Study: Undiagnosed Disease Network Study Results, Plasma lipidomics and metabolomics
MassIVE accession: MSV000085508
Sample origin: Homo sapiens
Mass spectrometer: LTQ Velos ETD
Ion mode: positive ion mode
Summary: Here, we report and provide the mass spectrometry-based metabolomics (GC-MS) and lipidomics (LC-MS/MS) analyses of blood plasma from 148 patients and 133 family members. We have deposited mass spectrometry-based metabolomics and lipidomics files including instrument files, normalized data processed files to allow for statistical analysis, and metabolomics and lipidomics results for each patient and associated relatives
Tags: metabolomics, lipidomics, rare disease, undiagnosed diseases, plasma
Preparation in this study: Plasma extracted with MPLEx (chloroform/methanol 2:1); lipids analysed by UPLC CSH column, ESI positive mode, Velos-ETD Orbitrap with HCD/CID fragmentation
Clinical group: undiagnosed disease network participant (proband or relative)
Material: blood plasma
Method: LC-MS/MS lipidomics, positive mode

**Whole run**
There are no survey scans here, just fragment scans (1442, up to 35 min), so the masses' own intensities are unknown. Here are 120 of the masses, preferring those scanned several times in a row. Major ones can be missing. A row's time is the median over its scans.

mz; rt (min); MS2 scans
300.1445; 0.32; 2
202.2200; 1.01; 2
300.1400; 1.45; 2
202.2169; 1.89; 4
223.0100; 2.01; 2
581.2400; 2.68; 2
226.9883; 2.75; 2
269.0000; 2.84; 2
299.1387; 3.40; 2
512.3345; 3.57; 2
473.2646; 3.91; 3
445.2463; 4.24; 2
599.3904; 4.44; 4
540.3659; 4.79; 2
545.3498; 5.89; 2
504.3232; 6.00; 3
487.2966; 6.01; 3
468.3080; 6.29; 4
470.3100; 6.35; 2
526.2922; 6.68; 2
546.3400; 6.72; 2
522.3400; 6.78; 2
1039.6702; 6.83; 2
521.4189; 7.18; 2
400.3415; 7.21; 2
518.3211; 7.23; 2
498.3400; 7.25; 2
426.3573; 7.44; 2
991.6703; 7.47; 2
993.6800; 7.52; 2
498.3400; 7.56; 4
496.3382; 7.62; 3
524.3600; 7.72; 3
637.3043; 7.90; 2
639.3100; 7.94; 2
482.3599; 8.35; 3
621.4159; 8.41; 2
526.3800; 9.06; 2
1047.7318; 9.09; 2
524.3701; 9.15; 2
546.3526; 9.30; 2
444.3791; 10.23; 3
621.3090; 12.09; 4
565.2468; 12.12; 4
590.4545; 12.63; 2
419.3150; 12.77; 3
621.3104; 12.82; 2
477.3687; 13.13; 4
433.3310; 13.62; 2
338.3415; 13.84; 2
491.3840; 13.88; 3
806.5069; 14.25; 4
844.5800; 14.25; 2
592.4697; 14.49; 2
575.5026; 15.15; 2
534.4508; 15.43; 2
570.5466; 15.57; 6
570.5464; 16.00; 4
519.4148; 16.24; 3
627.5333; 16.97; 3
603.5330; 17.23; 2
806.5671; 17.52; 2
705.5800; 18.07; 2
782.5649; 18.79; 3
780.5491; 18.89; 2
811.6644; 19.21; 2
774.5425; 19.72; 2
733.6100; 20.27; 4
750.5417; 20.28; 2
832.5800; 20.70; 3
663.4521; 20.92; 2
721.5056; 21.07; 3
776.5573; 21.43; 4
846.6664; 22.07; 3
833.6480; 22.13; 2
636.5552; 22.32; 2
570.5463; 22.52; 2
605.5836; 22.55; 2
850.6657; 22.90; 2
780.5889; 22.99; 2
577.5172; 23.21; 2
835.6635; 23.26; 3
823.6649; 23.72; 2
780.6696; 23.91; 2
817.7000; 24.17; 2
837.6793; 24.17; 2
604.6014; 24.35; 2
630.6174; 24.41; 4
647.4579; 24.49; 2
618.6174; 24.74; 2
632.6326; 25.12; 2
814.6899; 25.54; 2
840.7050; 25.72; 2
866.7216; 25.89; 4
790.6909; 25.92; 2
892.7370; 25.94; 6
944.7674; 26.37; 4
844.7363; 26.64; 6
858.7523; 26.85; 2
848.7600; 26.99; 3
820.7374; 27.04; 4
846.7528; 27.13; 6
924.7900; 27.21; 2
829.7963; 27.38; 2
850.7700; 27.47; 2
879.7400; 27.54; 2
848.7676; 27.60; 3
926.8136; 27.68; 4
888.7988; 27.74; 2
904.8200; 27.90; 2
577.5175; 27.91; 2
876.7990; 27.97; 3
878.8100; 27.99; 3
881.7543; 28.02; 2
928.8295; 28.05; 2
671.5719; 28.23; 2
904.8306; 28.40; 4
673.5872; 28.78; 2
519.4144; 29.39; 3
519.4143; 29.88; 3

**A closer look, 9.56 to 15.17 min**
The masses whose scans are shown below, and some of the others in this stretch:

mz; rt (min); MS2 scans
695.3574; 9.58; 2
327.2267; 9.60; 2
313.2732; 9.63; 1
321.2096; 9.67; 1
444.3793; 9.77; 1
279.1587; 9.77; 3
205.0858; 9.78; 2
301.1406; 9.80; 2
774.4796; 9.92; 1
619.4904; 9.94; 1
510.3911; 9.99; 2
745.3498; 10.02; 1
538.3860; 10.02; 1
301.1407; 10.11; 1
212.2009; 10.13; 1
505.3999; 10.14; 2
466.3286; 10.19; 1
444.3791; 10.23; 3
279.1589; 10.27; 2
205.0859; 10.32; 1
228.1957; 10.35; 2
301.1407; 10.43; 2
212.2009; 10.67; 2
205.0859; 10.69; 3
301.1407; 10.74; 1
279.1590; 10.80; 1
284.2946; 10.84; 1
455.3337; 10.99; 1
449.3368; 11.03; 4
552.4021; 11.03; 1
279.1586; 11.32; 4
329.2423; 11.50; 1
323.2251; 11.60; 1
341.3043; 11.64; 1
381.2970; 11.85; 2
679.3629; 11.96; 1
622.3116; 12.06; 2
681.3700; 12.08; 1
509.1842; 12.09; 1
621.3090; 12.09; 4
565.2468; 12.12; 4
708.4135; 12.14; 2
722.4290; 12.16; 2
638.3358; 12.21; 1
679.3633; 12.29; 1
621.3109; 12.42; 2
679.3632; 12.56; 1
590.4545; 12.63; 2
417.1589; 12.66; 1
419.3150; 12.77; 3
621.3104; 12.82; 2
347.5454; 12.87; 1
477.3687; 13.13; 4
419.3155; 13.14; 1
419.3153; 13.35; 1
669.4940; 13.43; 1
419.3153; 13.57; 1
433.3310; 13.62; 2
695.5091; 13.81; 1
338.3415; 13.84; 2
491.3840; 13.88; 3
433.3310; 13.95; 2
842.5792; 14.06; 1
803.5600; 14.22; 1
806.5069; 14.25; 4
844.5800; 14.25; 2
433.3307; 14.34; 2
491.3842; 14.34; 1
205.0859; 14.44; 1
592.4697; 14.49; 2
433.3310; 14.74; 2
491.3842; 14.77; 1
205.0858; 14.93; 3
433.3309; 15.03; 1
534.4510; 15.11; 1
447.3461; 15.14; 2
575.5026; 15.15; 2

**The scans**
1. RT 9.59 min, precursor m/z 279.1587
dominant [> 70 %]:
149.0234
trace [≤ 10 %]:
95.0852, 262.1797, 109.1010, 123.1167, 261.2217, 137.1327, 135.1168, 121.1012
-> Tentatively Dibutyl phthalate, CCCCOC(=O)c1ccccc1C(=O)OCCCC or a related isomer (C16H22O4, [M+H]+). Likely class: Benzene and substituted derivatives.
Annotated peaks:
m/z 95.0852 C7H11+ loss of C9H12O4
m/z 109.1010 C8H13+ loss of C8H10O4
m/z 123.1167 C9H15+ loss of C7H8O4
m/z 149.0234 C8H5O3+ loss of C8H18O

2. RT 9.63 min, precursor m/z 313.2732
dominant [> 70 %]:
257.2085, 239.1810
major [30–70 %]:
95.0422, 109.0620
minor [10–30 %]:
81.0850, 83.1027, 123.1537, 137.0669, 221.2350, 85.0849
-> Composition C19H37O3+; not identified further. This scan alone may not settle the call. Some main peaks are unassigned, so the spectrum may be mixed.

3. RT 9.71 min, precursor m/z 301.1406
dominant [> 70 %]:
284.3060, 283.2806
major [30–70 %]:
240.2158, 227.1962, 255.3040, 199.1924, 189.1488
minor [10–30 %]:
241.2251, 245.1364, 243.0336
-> Ion formula probably C16H22NaO4+. This scan alone may not settle the call. Some main peaks are unassigned, so the spectrum may be mixed.

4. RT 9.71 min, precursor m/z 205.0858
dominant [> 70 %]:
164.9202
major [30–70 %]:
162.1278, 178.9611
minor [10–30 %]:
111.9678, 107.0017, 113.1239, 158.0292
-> Ion formula probably C12H13O3+. This scan alone may not settle the call.

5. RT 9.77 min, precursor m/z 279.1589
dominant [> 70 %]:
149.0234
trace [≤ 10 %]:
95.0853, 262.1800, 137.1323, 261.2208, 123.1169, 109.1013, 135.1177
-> Formula C16H22O4, ion [M+H]+. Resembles Dibutyl phthalate (CCCCOC(=O)c1ccccc1C(=O)OCCCC) but not peak for peak; possibly an isomer. Belongs to Benzene and substituted derivatives.
Annotated peaks:
m/z 95.0853 C7H11+ loss of C9H12O4
m/z 109.1013 C8H13+ loss of C8H10O4
m/z 123.1169 C9H15+ loss of C7H8O4
m/z 135.1177 C10H15+ loss of C6H8O4
m/z 137.1323 C10H17+ loss of C6H6O4
m/z 149.0234 C8H5O3+ loss of C8H18O

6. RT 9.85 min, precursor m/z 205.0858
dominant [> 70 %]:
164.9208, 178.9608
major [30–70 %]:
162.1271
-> Ion formula probably C12H13O3+. This scan alone may not settle the call.

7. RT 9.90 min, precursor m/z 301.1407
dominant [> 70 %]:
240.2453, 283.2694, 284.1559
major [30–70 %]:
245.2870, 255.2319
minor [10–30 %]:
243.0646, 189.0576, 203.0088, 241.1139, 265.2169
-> Ion formula probably C16H22NaO4+. This scan alone may not settle the call. Some main peaks are unassigned, so the spectrum may be mixed.

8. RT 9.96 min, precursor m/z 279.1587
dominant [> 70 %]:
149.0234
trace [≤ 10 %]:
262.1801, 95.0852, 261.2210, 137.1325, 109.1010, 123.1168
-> Tentatively Dibutyl phthalate, CCCCOC(=O)c1ccccc1C(=O)OCCCC or a related isomer (C16H22O4, [M+H]+). Likely class: Benzene and substituted derivatives.
Annotated peaks:
m/z 95.0852 C7H11+ loss of C9H12O4
m/z 149.0234 C8H5O3+ loss of C8H18O

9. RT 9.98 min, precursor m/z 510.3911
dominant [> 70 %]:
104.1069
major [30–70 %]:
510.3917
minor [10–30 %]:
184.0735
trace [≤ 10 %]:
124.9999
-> Likely the lipid LPC O-18:0 (C26H56NO6P, [M+H]+).
Annotated peaks:
m/z 104.1069 C5H14NO+
m/z 184.0735 C5H15NO4P+
m/z 510.3917 C26H57NO6P+ (precursor)

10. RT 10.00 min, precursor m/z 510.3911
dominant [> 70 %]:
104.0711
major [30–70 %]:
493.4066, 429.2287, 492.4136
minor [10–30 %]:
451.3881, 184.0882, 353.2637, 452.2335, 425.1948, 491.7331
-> Ion formula probably C26H57NO6P+.

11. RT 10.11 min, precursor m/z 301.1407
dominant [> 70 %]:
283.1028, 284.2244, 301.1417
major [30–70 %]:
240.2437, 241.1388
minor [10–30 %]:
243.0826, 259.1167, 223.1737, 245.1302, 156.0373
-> Composition C16H22NaO4+; not identified further. This ion alone may not settle the call. Some main peaks are unassigned, so the spectrum may be mixed.

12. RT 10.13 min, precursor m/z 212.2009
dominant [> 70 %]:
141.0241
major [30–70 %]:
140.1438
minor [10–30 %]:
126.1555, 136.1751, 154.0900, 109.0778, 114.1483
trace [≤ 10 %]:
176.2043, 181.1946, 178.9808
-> Likely formula C13H25NO ([M+H]+, ion C13H26NO+). Some main peaks are unassigned, so the spectrum may be mixed.

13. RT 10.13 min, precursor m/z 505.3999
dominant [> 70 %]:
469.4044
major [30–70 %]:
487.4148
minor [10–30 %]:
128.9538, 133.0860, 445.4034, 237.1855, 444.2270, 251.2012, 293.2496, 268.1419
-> No confident match or formula.

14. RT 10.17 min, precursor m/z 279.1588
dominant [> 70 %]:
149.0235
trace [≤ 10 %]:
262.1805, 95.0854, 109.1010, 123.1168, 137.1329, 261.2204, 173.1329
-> Tentatively Dibutyl phthalate, CCCCOC(=O)c1ccccc1C(=O)OCCCC or a related isomer (C16H22O4, [M+H]+). Likely class: Benzene and substituted derivatives.
Annotated peaks:
m/z 95.0854 C7H11+ loss of C9H12O4
m/z 109.1010 C8H13+ loss of C8H10O4
m/z 149.0235 C8H5O3+ loss of C8H18O

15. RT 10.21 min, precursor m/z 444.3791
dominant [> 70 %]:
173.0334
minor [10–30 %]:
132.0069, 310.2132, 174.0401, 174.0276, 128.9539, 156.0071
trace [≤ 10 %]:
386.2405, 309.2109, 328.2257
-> Likely siloxane background ion. This scan alone may not settle the call.

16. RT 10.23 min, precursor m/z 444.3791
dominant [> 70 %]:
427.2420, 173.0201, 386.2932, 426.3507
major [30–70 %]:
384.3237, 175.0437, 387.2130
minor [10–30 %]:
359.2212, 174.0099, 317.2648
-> Likely siloxane background ion. This scan alone may not settle the call.

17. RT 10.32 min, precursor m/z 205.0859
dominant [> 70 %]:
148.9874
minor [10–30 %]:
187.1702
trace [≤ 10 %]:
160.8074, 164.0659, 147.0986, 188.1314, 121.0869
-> Ion formula probably C12H13O3+. This scan alone may not settle the call. Some main peaks are unassigned, so the spectrum may be mixed.

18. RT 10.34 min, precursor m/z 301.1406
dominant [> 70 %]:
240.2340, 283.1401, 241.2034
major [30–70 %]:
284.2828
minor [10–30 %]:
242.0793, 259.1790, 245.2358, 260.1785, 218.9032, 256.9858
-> Composition C16H22NaO4+; not identified further. This ion alone may not settle the call. Some main peaks are unassigned, so the spectrum may be mixed.

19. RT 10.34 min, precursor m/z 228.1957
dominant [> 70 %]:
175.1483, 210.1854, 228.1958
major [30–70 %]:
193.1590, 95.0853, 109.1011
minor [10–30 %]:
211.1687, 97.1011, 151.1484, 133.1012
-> Composition C13H26NO2+; not identified further. Likely class: Fatty Acyls.
Annotated peaks:
m/z 95.0853 C7H11+ loss of C6H15NO2
m/z 97.1011 C7H13+ loss of C6H13NO2
m/z 109.1011 C8H13+ loss of C5H13NO2
m/z 133.1012 C10H13+
m/z 151.1484 C11H19+ loss of C2H7NO2
m/z 175.1483 C13H19+ loss of 2 H2O + NH3
m/z 193.1590 C13H21O+ loss of H2O + NH3
m/z 210.1854 C13H24NO+ loss of H2O
m/z 211.1687 C13H23O2+ loss of NH3
m/z 228.1958 C13H26NO2+ (precursor)

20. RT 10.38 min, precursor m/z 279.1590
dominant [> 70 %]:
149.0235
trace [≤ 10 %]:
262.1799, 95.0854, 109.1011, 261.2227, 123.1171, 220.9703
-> Tentatively Dibutyl phthalate, CCCCOC(=O)c1ccccc1C(=O)OCCCC or a related isomer (C16H22O4, [M+H]+).
Annotated peaks:
m/z 95.0854 C7H11+ loss of C9H12O4
m/z 149.0235 C8H5O3+ loss of C8H18O

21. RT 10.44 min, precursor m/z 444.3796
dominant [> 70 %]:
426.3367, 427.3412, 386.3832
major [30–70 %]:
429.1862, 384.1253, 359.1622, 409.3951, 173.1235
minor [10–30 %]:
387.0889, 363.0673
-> Likely siloxane background ion. This scan alone may not settle the call.

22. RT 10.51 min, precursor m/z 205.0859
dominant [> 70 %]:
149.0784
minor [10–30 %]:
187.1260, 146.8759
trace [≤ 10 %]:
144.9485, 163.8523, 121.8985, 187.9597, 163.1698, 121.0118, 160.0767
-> Ion formula probably C12H13O3+. This scan alone may not settle the call. Some main peaks are unassigned, so the spectrum may be mixed.

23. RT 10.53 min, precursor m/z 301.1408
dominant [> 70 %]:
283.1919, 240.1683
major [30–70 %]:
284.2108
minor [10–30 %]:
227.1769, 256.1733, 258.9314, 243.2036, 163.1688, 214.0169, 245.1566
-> Composition C16H22NaO4+; not identified further. This ion alone may not settle the call. Some main peaks are unassigned, so the spectrum may be mixed.

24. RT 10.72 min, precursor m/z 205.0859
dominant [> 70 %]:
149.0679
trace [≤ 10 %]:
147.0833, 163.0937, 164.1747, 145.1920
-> Ion formula probably C12H13O3+. This scan alone may not settle the call. Some main peaks are unassigned, so the spectrum may be mixed.

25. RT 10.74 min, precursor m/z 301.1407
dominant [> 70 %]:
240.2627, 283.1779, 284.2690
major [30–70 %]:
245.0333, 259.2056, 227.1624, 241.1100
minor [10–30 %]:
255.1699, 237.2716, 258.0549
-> Ion formula probably C16H22NaO4+. This scan alone may not settle the call. Some main peaks are unassigned, so the spectrum may be mixed.

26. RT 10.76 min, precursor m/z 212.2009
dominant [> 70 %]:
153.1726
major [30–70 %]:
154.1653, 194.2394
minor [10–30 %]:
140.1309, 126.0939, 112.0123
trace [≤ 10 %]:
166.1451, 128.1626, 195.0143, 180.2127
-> Ion formula probably C13H26NO+. This scan alone may not settle the call. Some main peaks are unassigned, so the spectrum may be mixed.

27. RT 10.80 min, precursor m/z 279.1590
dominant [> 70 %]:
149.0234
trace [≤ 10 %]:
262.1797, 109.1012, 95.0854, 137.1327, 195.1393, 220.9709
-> Tentative: Dibutyl phthalate (C16H22O4, [M+H]+), CCCCOC(=O)c1ccccc1C(=O)OCCCC, or a close isomer.
Annotated peaks:
m/z 95.0854 C7H11+ loss of C9H12O4
m/z 109.1012 C8H13+ loss of C8H10O4
m/z 137.1327 C10H17+ loss of C6H6O4
m/z 149.0234 C8H5O3+ loss of C8H18O

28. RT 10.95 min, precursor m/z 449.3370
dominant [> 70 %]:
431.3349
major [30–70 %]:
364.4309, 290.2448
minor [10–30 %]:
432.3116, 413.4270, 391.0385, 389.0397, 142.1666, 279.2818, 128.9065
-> Ion formula probably C26H45N2O4+. Some main peaks are unassigned, so the spectrum may be mixed.

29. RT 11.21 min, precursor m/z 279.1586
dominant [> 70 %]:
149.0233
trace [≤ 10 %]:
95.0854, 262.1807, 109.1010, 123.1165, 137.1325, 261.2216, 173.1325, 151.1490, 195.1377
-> Tentative: Dibutyl phthalate (C16H22O4, [M+H]+), CCCCOC(=O)c1ccccc1C(=O)OCCCC, or a close isomer.
Annotated peaks:
m/z 95.0854 C7H11+ loss of C9H12O4
m/z 109.1010 C8H13+ loss of C8H10O4
m/z 123.1165 C9H15+ loss of C7H8O4
m/z 137.1325 C10H17+ loss of C6H6O4
m/z 149.0233 C8H5O3+ loss of C8H18O

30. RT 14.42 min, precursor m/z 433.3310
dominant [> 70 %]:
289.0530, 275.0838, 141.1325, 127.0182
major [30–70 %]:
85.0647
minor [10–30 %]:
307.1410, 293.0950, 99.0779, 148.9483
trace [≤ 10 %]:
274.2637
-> Ion formula probably C27H45O4+. This scan alone may not settle the call. Some main peaks are unassigned, so the spectrum may be mixed.

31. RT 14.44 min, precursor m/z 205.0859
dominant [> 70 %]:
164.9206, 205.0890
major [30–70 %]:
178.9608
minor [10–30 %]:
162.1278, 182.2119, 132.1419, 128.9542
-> Likely inorganic or metal-containing ion. This scan alone may not settle the call.

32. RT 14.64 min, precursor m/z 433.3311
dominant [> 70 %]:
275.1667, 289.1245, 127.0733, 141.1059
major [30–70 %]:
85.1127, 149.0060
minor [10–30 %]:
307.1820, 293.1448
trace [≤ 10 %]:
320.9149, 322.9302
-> Ion formula probably C27H45O4+. This scan alone may not settle the call. Some main peaks are unassigned, so the spectrum may be mixed.

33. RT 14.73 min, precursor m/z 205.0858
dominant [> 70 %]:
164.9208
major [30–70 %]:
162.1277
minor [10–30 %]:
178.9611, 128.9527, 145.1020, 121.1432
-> Likely inorganic or metal-containing ion. This scan alone may not settle the call.

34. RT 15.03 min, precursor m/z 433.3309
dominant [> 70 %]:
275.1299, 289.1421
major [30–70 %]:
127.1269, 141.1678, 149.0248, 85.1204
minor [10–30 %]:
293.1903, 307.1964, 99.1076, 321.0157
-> Ion formula probably C27H45O4+. This scan alone may not settle the call. Some main peaks are unassigned, so the spectrum may be mixed.

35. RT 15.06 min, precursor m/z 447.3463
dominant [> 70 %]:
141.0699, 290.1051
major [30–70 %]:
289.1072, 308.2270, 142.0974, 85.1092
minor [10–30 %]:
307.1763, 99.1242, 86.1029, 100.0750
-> Ion formula probably C28H47O4+. This scan alone may not settle the call. Some main peaks are unassigned, so the spectrum may be mixed.

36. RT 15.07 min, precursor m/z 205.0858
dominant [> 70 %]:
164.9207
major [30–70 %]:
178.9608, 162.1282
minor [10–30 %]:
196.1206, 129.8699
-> Likely inorganic or metal-containing ion. This scan alone may not settle the call.

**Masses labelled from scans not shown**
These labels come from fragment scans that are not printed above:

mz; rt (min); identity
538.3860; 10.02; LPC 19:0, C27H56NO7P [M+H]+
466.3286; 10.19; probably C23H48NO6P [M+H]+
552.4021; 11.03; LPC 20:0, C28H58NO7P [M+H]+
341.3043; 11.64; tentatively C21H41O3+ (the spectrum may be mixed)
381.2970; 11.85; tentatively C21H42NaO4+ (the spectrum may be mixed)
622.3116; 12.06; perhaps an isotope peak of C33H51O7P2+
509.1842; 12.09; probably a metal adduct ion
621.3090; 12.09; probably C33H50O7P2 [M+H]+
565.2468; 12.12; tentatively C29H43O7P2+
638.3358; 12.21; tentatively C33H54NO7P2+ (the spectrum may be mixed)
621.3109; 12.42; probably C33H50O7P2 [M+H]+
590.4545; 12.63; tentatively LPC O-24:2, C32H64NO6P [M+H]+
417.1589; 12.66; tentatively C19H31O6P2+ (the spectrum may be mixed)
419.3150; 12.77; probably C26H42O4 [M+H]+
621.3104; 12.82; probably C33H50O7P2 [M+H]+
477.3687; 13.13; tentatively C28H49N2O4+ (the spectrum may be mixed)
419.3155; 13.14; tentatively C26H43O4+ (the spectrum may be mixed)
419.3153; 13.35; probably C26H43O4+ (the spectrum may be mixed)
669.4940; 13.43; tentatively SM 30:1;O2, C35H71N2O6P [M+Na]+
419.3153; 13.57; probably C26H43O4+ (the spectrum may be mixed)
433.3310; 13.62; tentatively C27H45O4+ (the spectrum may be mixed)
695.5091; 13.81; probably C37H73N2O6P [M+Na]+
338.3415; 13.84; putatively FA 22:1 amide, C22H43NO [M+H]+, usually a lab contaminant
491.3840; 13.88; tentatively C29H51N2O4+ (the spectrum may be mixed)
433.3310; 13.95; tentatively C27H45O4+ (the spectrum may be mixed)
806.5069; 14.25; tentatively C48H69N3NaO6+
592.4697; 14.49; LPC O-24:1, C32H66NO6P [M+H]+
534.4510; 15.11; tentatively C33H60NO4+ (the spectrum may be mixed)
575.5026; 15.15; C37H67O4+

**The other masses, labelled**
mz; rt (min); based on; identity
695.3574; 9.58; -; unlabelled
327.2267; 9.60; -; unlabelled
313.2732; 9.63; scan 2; probably C19H37O3+ (the spectrum may be mixed)
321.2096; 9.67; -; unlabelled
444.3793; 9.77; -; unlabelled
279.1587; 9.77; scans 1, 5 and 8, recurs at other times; tentatively Dibutyl phthalate or an isomer, C16H22O4 [M+H]+, usually a lab contaminant (perhaps background, or a peak's tail)
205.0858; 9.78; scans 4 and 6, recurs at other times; tentatively C12H13O3+ (perhaps background, or a peak's tail)
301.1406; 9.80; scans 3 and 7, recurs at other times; tentatively C16H22NaO4+ (the spectrum may be mixed) (perhaps background, or a peak's tail)
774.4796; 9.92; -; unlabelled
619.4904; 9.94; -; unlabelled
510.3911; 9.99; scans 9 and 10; likely LPC O-18:0, C26H56NO6P [M+H]+
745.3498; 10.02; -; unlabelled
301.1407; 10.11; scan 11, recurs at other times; probably C16H22NaO4+ (the spectrum may be mixed) (perhaps background, or a peak's tail)
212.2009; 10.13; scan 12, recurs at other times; probably C13H25NO [M+H]+ (the spectrum may be mixed) (perhaps background, or a peak's tail)
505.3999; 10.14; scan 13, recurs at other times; unlabelled (perhaps background, or a peak's tail)
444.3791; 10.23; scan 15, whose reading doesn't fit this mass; unlabelled
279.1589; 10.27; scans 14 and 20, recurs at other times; tentatively Dibutyl phthalate or an isomer, C16H22O4 [M+H]+, usually a lab contaminant (perhaps background, or a peak's tail)
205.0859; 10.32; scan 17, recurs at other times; tentatively C12H13O3+ (the spectrum may be mixed) (perhaps background, or a peak's tail)
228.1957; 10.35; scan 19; C13H26NO2+
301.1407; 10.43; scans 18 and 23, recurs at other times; probably C16H22NaO4+ (the spectrum may be mixed) (perhaps background, or a peak's tail)
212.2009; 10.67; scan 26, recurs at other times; tentatively C13H26NO+ (the spectrum may be mixed) (perhaps background, or a peak's tail)
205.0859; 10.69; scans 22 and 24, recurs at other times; tentatively C12H13O3+ (the spectrum may be mixed) (perhaps background, or a peak's tail)
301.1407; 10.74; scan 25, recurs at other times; tentatively C16H22NaO4+ (the spectrum may be mixed) (perhaps background, or a peak's tail)
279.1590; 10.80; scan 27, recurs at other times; tentatively Dibutyl phthalate or an isomer, C16H22O4 [M+H]+, usually a lab contaminant (perhaps background, or a peak's tail)
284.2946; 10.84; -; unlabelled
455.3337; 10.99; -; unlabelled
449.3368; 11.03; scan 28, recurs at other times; tentatively C26H45N2O4+ (the spectrum may be mixed) (perhaps background, or a peak's tail)
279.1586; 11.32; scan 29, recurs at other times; tentatively Dibutyl phthalate or an isomer, C16H22O4 [M+H]+, usually a lab contaminant (perhaps background, or a peak's tail)
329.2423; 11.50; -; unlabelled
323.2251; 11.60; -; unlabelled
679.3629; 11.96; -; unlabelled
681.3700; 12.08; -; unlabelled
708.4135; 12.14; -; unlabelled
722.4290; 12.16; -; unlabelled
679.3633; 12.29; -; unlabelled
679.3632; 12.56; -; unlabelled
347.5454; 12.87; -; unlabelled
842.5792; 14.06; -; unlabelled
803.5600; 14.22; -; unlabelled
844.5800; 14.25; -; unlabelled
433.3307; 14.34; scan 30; tentatively C27H45O4+ (the spectrum may be mixed)
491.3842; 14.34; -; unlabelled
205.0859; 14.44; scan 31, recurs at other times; probably an inorganic or metal-containing ion (perhaps background, or a peak's tail)
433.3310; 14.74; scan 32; tentatively C27H45O4+ (the spectrum may be mixed)
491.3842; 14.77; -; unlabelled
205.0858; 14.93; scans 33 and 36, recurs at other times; probably an inorganic or metal-containing ion (perhaps background, or a peak's tail)
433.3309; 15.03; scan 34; tentatively C27H45O4+ (the spectrum may be mixed)
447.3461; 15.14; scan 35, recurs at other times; tentatively C28H47O4+ (the spectrum may be mixed) (perhaps background, or a peak's tail)